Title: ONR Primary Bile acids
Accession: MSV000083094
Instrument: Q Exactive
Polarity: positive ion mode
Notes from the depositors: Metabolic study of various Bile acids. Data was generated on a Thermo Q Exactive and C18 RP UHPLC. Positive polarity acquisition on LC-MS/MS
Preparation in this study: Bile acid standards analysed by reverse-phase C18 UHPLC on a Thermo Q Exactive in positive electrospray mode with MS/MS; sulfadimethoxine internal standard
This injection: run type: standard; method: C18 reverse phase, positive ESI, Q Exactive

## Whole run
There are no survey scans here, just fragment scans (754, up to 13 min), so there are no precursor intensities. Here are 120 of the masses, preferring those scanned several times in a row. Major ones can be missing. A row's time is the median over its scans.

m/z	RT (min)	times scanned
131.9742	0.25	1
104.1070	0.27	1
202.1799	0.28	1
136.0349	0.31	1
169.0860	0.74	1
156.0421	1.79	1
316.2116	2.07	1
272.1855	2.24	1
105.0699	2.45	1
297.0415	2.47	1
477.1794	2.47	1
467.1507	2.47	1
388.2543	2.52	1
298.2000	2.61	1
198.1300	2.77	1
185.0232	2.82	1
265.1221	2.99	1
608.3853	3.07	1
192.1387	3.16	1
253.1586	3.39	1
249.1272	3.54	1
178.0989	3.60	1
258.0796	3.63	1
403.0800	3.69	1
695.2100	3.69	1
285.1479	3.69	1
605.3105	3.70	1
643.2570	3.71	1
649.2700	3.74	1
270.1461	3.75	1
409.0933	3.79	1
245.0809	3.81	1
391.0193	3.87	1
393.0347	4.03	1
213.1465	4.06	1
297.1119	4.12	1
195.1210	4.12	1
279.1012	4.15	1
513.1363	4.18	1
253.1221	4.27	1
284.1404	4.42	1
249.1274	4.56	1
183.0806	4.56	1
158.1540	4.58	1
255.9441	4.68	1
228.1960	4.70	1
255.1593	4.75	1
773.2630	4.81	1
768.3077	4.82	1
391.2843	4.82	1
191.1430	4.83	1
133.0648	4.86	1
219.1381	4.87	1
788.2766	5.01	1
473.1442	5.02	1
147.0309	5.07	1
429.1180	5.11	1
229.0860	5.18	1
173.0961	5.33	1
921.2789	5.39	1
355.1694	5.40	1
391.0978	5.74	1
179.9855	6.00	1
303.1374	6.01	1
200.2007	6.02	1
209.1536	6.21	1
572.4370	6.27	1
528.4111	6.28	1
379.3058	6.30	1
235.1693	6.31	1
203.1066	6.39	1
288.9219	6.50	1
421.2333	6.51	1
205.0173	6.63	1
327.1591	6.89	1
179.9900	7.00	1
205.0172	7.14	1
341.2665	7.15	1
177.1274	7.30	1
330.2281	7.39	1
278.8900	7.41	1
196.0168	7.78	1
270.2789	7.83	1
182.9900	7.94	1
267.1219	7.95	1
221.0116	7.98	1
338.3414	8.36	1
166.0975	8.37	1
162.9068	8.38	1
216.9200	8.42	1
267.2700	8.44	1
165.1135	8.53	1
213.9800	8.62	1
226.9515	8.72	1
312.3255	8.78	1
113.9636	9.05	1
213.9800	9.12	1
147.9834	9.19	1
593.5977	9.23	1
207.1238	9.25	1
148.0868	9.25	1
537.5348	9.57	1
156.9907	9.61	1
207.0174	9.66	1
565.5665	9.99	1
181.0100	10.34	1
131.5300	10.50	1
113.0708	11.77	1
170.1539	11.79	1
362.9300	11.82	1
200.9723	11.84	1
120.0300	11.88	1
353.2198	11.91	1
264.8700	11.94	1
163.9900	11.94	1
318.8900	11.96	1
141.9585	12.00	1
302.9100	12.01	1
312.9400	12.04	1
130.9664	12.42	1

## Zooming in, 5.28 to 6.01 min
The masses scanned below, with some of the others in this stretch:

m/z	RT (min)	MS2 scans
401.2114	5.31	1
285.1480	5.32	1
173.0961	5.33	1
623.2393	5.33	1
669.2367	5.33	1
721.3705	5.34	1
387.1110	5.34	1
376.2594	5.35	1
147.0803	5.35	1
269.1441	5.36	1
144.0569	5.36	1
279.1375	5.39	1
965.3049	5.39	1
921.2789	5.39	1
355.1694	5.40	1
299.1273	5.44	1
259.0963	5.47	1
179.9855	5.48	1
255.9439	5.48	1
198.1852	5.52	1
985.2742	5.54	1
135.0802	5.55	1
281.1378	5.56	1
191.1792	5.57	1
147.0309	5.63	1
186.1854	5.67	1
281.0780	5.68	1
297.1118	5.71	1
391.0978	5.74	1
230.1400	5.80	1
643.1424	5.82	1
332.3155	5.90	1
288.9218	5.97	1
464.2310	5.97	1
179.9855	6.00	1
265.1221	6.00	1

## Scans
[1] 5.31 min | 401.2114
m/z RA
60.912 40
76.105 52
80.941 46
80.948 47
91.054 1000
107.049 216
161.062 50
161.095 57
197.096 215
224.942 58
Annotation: Low-mass fragments fit 107.049 C7H7O+, 91.054 C7H7+.

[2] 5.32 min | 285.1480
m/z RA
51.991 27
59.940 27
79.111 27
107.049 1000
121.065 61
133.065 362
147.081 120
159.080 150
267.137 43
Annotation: Ion formula C18H21O3+; adduct and structure open.
Assigned peaks: m/z 107.049 C7H7O+; m/z 121.065 C8H9O+; m/z 133.065 C9H9O+; m/z 147.081 C10H11O+; m/z 159.080 C11H11O+; m/z 267.137 C18H19O2+
Chance of each structure: Enterodiol, OCC(Cc1cccc(O)c1)C(CO)Cc1cccc(O)c1 as [M+H-H2O]+ (0.32); Oc1cccc(CC2COCC2Cc2cccc(O)c2)c1 as [M+H]+ (0.21); none of these (0.47)

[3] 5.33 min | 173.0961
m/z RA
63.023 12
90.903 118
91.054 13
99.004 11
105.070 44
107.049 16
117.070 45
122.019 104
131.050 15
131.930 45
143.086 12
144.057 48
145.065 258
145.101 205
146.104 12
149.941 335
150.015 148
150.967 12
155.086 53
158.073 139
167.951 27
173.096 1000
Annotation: Ion formula C12H13O+; adduct and structure open.
Assigned peaks: m/z 105.070 C8H9+; m/z 107.049 C7H7O+; m/z 117.070 C9H9+; m/z 131.050 C9H7O+; m/z 144.057 C10H8O+•; m/z 145.065 C10H9O+; m/z 145.101 C11H13+; m/z 155.086 C12H11+; m/z 158.073 C11H10O+•; m/z 173.096 precursor

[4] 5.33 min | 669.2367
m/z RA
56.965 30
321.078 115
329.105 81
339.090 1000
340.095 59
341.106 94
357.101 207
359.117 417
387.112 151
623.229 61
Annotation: Candidate ion formulas, none certain: C26H41N2O18+, score 0.26.

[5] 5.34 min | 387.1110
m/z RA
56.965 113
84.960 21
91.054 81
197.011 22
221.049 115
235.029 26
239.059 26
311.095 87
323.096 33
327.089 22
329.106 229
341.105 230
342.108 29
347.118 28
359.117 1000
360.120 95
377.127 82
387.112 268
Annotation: Mass differences fit CO to 359.117, CH2O2 to 341.105. Low-mass fragments fit 91.054 C7H7+.

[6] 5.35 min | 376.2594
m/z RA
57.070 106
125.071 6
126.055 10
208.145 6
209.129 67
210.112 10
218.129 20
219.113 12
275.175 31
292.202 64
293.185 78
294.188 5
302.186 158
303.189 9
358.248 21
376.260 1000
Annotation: [M+H]+ of C21H33N3O3, probably CC(C)(C)C(=O)Nc1cc(NC(=O)C(C)(C)C)cc(NC(=O)C(C)(C)C)c1. Class: Benzene and substituted derivatives.
Assigned peaks: m/z 57.070 C4H9+ from *C(C)(C)C; m/z 126.055 C6H8NO2+; m/z 209.129 C11H17N2O2+; m/z 210.112 C11H16NO3+; m/z 218.129 C12H16N3O+; m/z 219.113 C12H15N2O2+; m/z 275.175 C16H23N2O2+ from *c1cc(NC(=O)C(C)(C)C)cc(NC(=O)C(C)(C)C)c1; m/z 292.202 C16H26N3O2+ from *Nc1cc(NC(=O)C(C)(C)C)cc(NC(=O)C(C)(C)C)c1; m/z 293.185 C16H25N2O3+; m/z 302.186 C17H24N3O2+; m/z 358.248 C21H32N3O2+; m/z 376.260 precursor
Chance of each structure for C21H33N3O3 [M+H]+: CC(C)(C)C(=O)Nc1cc(NC(=O)C(C)(C)C)cc(NC(=O)C(C)(C)C)c1 (0.75); none of these (0.25)

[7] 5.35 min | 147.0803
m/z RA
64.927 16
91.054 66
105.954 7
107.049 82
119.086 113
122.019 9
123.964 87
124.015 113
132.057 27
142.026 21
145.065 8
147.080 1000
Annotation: Ion formula C10H11O+; adduct and structure open.
Assigned peaks: m/z 91.054 C7H7+; m/z 107.049 C7H7O+; m/z 119.086 C9H11+; m/z 132.057 C9H8O+•; m/z 147.080 precursor
Chance of each structure for C10H12O2 [M+H-H2O]+: 4-Isopropylbenzoic acid, CC(C)c1ccc(C(=O)O)cc1 (0.05); Thymoquinone, CC1=CC(=O)C(C(C)C)=CC1=O (0.03); 2,4,6-trimethylbenzoic acid, Cc1cc(C)c(C(=O)O)c(C)c1 (0.03); none of these (0.89)

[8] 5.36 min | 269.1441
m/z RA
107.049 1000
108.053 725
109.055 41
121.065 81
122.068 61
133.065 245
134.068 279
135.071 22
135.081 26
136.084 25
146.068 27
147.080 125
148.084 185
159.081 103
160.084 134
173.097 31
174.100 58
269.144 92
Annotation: Not annotated.

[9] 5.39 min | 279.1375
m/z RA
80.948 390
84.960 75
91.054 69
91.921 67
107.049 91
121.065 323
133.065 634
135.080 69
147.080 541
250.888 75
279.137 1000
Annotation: Best ion formula, uncertain: C19H19O2+.
Assigned peaks: m/z 91.054 C7H7+; m/z 107.049 C7H7O+; m/z 121.065 C8H9O+; m/z 133.065 C9H9O+; m/z 135.080 C9H11O+; m/z 147.080 C10H11O+; m/z 279.137 precursor
Chance of each structure for C19H18O2 [M+H]+: 3-(4-methoxyphenyl)-5-phenylcyclohex-2-en-1-one, COc1ccc(C2=CC(=O)CC(c3ccccc3)C2)cc1 (0.14); 1-[4-[(E)-3-(4-acetylphenyl)prop-2-enyl]phenyl]ethanone, CC(=O)c1ccc(C=CCc2ccc(C(C)=O)cc2)cc1 (0.03); none of these (0.83)

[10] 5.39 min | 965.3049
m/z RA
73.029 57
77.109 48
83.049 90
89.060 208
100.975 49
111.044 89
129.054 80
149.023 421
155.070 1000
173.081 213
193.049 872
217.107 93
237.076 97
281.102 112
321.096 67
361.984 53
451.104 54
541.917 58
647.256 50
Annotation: Low-mass fragments fit 155.070 C8H11O3+, 111.044 C6H7O2+, 89.060 C4H9O2+, 83.049 C5H7O+, 73.029 C3H5O2+.

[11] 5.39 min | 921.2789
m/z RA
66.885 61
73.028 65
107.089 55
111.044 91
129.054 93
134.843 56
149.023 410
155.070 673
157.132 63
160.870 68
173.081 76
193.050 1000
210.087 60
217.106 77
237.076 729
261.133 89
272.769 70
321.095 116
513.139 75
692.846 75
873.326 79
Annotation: Low-mass fragments fit 155.070 C8H11O3+, 111.044 C6H7O2+, 73.028 C3H5O2+.

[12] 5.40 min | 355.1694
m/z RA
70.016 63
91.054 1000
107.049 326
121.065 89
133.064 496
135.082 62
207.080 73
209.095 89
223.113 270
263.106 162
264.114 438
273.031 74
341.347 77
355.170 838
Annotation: Low-mass fragments fit 121.065 C8H9O+, 107.049 C7H7O+, 91.054 C7H7+.

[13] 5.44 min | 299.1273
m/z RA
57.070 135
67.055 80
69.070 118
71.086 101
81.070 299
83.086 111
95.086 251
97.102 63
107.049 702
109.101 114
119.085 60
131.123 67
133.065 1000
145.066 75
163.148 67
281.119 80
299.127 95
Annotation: [M+H]+ of C18H18O4, probably Enterolactone, O=C1OCC(Cc2cccc(O)c2)C1Cc1cccc(O)c1.
Assigned peaks: m/z 57.070 C4H9+; m/z 67.055 C5H7+; m/z 69.070 C5H9+; m/z 71.086 C5H11+; m/z 81.070 C6H9+; m/z 83.086 C6H11+; m/z 95.086 C7H11+; m/z 97.102 C7H13+; m/z 107.049 C7H7O+ from *Cc1cccc(O)c1; m/z 109.101 C8H13+; m/z 119.085 C9H11+; m/z 133.065 C9H9O+; m/z 145.066 C10H9O+; m/z 299.127 precursor
Chance of each structure for C18H18O4 [M+H]+: Enterolactone, O=C1OCC(Cc2cccc(O)c2)C1Cc1cccc(O)c1 (0.86); none of these (0.14)

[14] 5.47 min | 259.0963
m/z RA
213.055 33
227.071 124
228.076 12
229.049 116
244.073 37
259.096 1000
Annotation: Ion formula C15H15O4+; adduct and structure open.
Assigned peaks: m/z 213.055 C13H9O3+; m/z 227.071 C14H11O3+; m/z 229.049 C13H9O4+; m/z 244.073 C14H12O4+•; m/z 259.096 precursor

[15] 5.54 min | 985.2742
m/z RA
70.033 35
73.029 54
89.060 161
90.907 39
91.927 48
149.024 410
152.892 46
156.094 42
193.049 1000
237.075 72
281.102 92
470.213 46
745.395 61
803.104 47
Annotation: Low-mass fragments fit 89.060 C4H9O2+, 73.029 C3H5O2+.

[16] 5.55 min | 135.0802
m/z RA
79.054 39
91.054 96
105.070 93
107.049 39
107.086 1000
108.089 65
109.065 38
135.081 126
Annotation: Ion formula C9H11O+; adduct and structure open.
Assigned peaks: m/z 91.054 C7H7+; m/z 105.070 C8H9+; m/z 107.086 C8H11+; m/z 135.081 precursor

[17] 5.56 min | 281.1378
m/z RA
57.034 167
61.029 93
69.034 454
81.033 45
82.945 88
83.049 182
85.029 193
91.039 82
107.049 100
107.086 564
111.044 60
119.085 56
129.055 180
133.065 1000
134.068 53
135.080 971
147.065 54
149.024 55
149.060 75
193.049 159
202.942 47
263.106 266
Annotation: Ion formula C15H21O5+; adduct and structure open.
Assigned peaks: m/z 57.034 C3H5O+; m/z 61.029 C2H5O2+; m/z 69.034 C4H5O+; m/z 81.033 C5H5O+; m/z 83.049 C5H7O+; m/z 85.029 C4H5O2+; m/z 91.039 C3H7O3+; m/z 107.049 C7H7O+; m/z 107.086 C8H11+; m/z 111.044 C6H7O2+; m/z 119.085 C9H11+; m/z 129.055 C6H9O3+; m/z 133.065 C9H9O+; m/z 135.080 C9H11O+; m/z 147.065 C6H11O4+; m/z 149.024 C8H5O3+; m/z 149.060 C9H9O2+; m/z 193.049 C10H9O4+

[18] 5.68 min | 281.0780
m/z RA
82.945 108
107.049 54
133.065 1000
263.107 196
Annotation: Best ion formula, uncertain: C15H14NaO4+.
Assigned peaks: m/z 107.049 C7H7O+; m/z 133.065 C9H9O+

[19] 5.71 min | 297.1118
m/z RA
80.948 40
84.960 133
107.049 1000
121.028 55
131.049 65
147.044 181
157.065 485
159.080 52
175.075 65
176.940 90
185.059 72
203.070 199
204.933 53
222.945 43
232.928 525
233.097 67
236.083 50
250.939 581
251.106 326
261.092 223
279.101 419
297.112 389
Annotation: C18H17O4+; most likely C18H16O4 as [M+H]+. No structure assigned.
Assigned peaks: m/z 107.049 C7H7O+; m/z 121.028 C7H5O2+; m/z 131.049 C9H7O+; m/z 147.044 C9H7O2+; m/z 157.065 C11H9O+; m/z 159.080 C11H11O+; m/z 175.075 C11H11O2+; m/z 185.059 C12H9O2+; m/z 203.070 C12H11O3+; m/z 251.106 C17H15O2+; m/z 261.092 C18H13O2+; m/z 279.101 C18H15O3+; m/z 297.112 precursor

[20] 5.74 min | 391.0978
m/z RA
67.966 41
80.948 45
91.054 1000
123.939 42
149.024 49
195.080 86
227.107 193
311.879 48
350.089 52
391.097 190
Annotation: Low-mass fragments fit 91.054 C7H7+. Candidate ion formulas, none certain: C20H21Cl2N2O2+, score 0.13.

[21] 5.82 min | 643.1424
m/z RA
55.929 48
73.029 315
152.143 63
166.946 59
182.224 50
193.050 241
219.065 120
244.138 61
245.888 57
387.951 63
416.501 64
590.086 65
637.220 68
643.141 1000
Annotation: Low-mass fragments fit 152.143 C10H18N+, 73.029 C3H5O2+.

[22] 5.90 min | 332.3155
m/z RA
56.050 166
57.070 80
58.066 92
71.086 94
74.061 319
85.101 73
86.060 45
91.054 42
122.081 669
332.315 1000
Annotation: Ion formula C19H42NO3+; adduct and structure open. Class: Organonitrogen compounds.
Assigned peaks: m/z 56.050 C3H6N+; m/z 57.070 C4H9+; m/z 58.066 C3H8N+; m/z 71.086 C5H11+; m/z 74.061 C3H8NO+; m/z 85.101 C6H13+; m/z 86.060 C4H8NO+; m/z 91.054 C7H7+; m/z 122.081 C4H12NO3+; m/z 332.315 precursor

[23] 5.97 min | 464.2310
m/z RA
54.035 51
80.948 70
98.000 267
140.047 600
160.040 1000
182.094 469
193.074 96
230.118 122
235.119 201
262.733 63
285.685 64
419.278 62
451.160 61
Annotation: Candidate ion formulas, none certain: C21H38NO8S+, score 0.61. Assuming C21H38NO8S+: assigned product ions: 235.119 C10H19O6+, 230.118 C14H16NO2+, 160.040 C9H6NO2+.

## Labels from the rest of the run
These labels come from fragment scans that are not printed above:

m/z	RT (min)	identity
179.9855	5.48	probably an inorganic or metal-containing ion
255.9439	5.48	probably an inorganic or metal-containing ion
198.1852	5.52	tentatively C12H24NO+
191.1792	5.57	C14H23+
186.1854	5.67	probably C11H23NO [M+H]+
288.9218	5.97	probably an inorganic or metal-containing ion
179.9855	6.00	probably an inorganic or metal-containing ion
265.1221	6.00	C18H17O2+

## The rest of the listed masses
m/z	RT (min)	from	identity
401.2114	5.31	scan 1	unknown
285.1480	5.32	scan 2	C18H21O3+
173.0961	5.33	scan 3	C12H13O+
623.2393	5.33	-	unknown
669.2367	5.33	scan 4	unknown
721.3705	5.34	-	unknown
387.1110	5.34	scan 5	unknown
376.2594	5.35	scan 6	likely CC(C)(C)C(=O)Nc1cc(NC(=O)C(C)(C)C)cc(NC(=O)C(C)(C)C)c1, C21H33N3O3 [M+H]+, usually a lab contaminant
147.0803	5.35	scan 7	C10H11O+
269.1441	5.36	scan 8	unknown
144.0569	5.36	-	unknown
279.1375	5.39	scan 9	tentatively C19H19O2+
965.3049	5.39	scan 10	unknown
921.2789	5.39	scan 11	unknown
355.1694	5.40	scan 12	unknown
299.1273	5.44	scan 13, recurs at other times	likely Enterolactone, C18H18O4 [M+H]+ (perhaps background, or a peak's tail)
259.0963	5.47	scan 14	C15H15O4+
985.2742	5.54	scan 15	unknown
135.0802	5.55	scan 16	C9H11O+
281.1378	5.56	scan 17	C15H21O5+
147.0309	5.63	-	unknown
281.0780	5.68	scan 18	tentatively C15H14NaO4+
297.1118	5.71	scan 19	probably C18H16O4 [M+H]+
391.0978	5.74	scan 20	unknown
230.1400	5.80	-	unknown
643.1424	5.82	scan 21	unknown
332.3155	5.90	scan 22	C19H42NO3+
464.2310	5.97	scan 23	unknown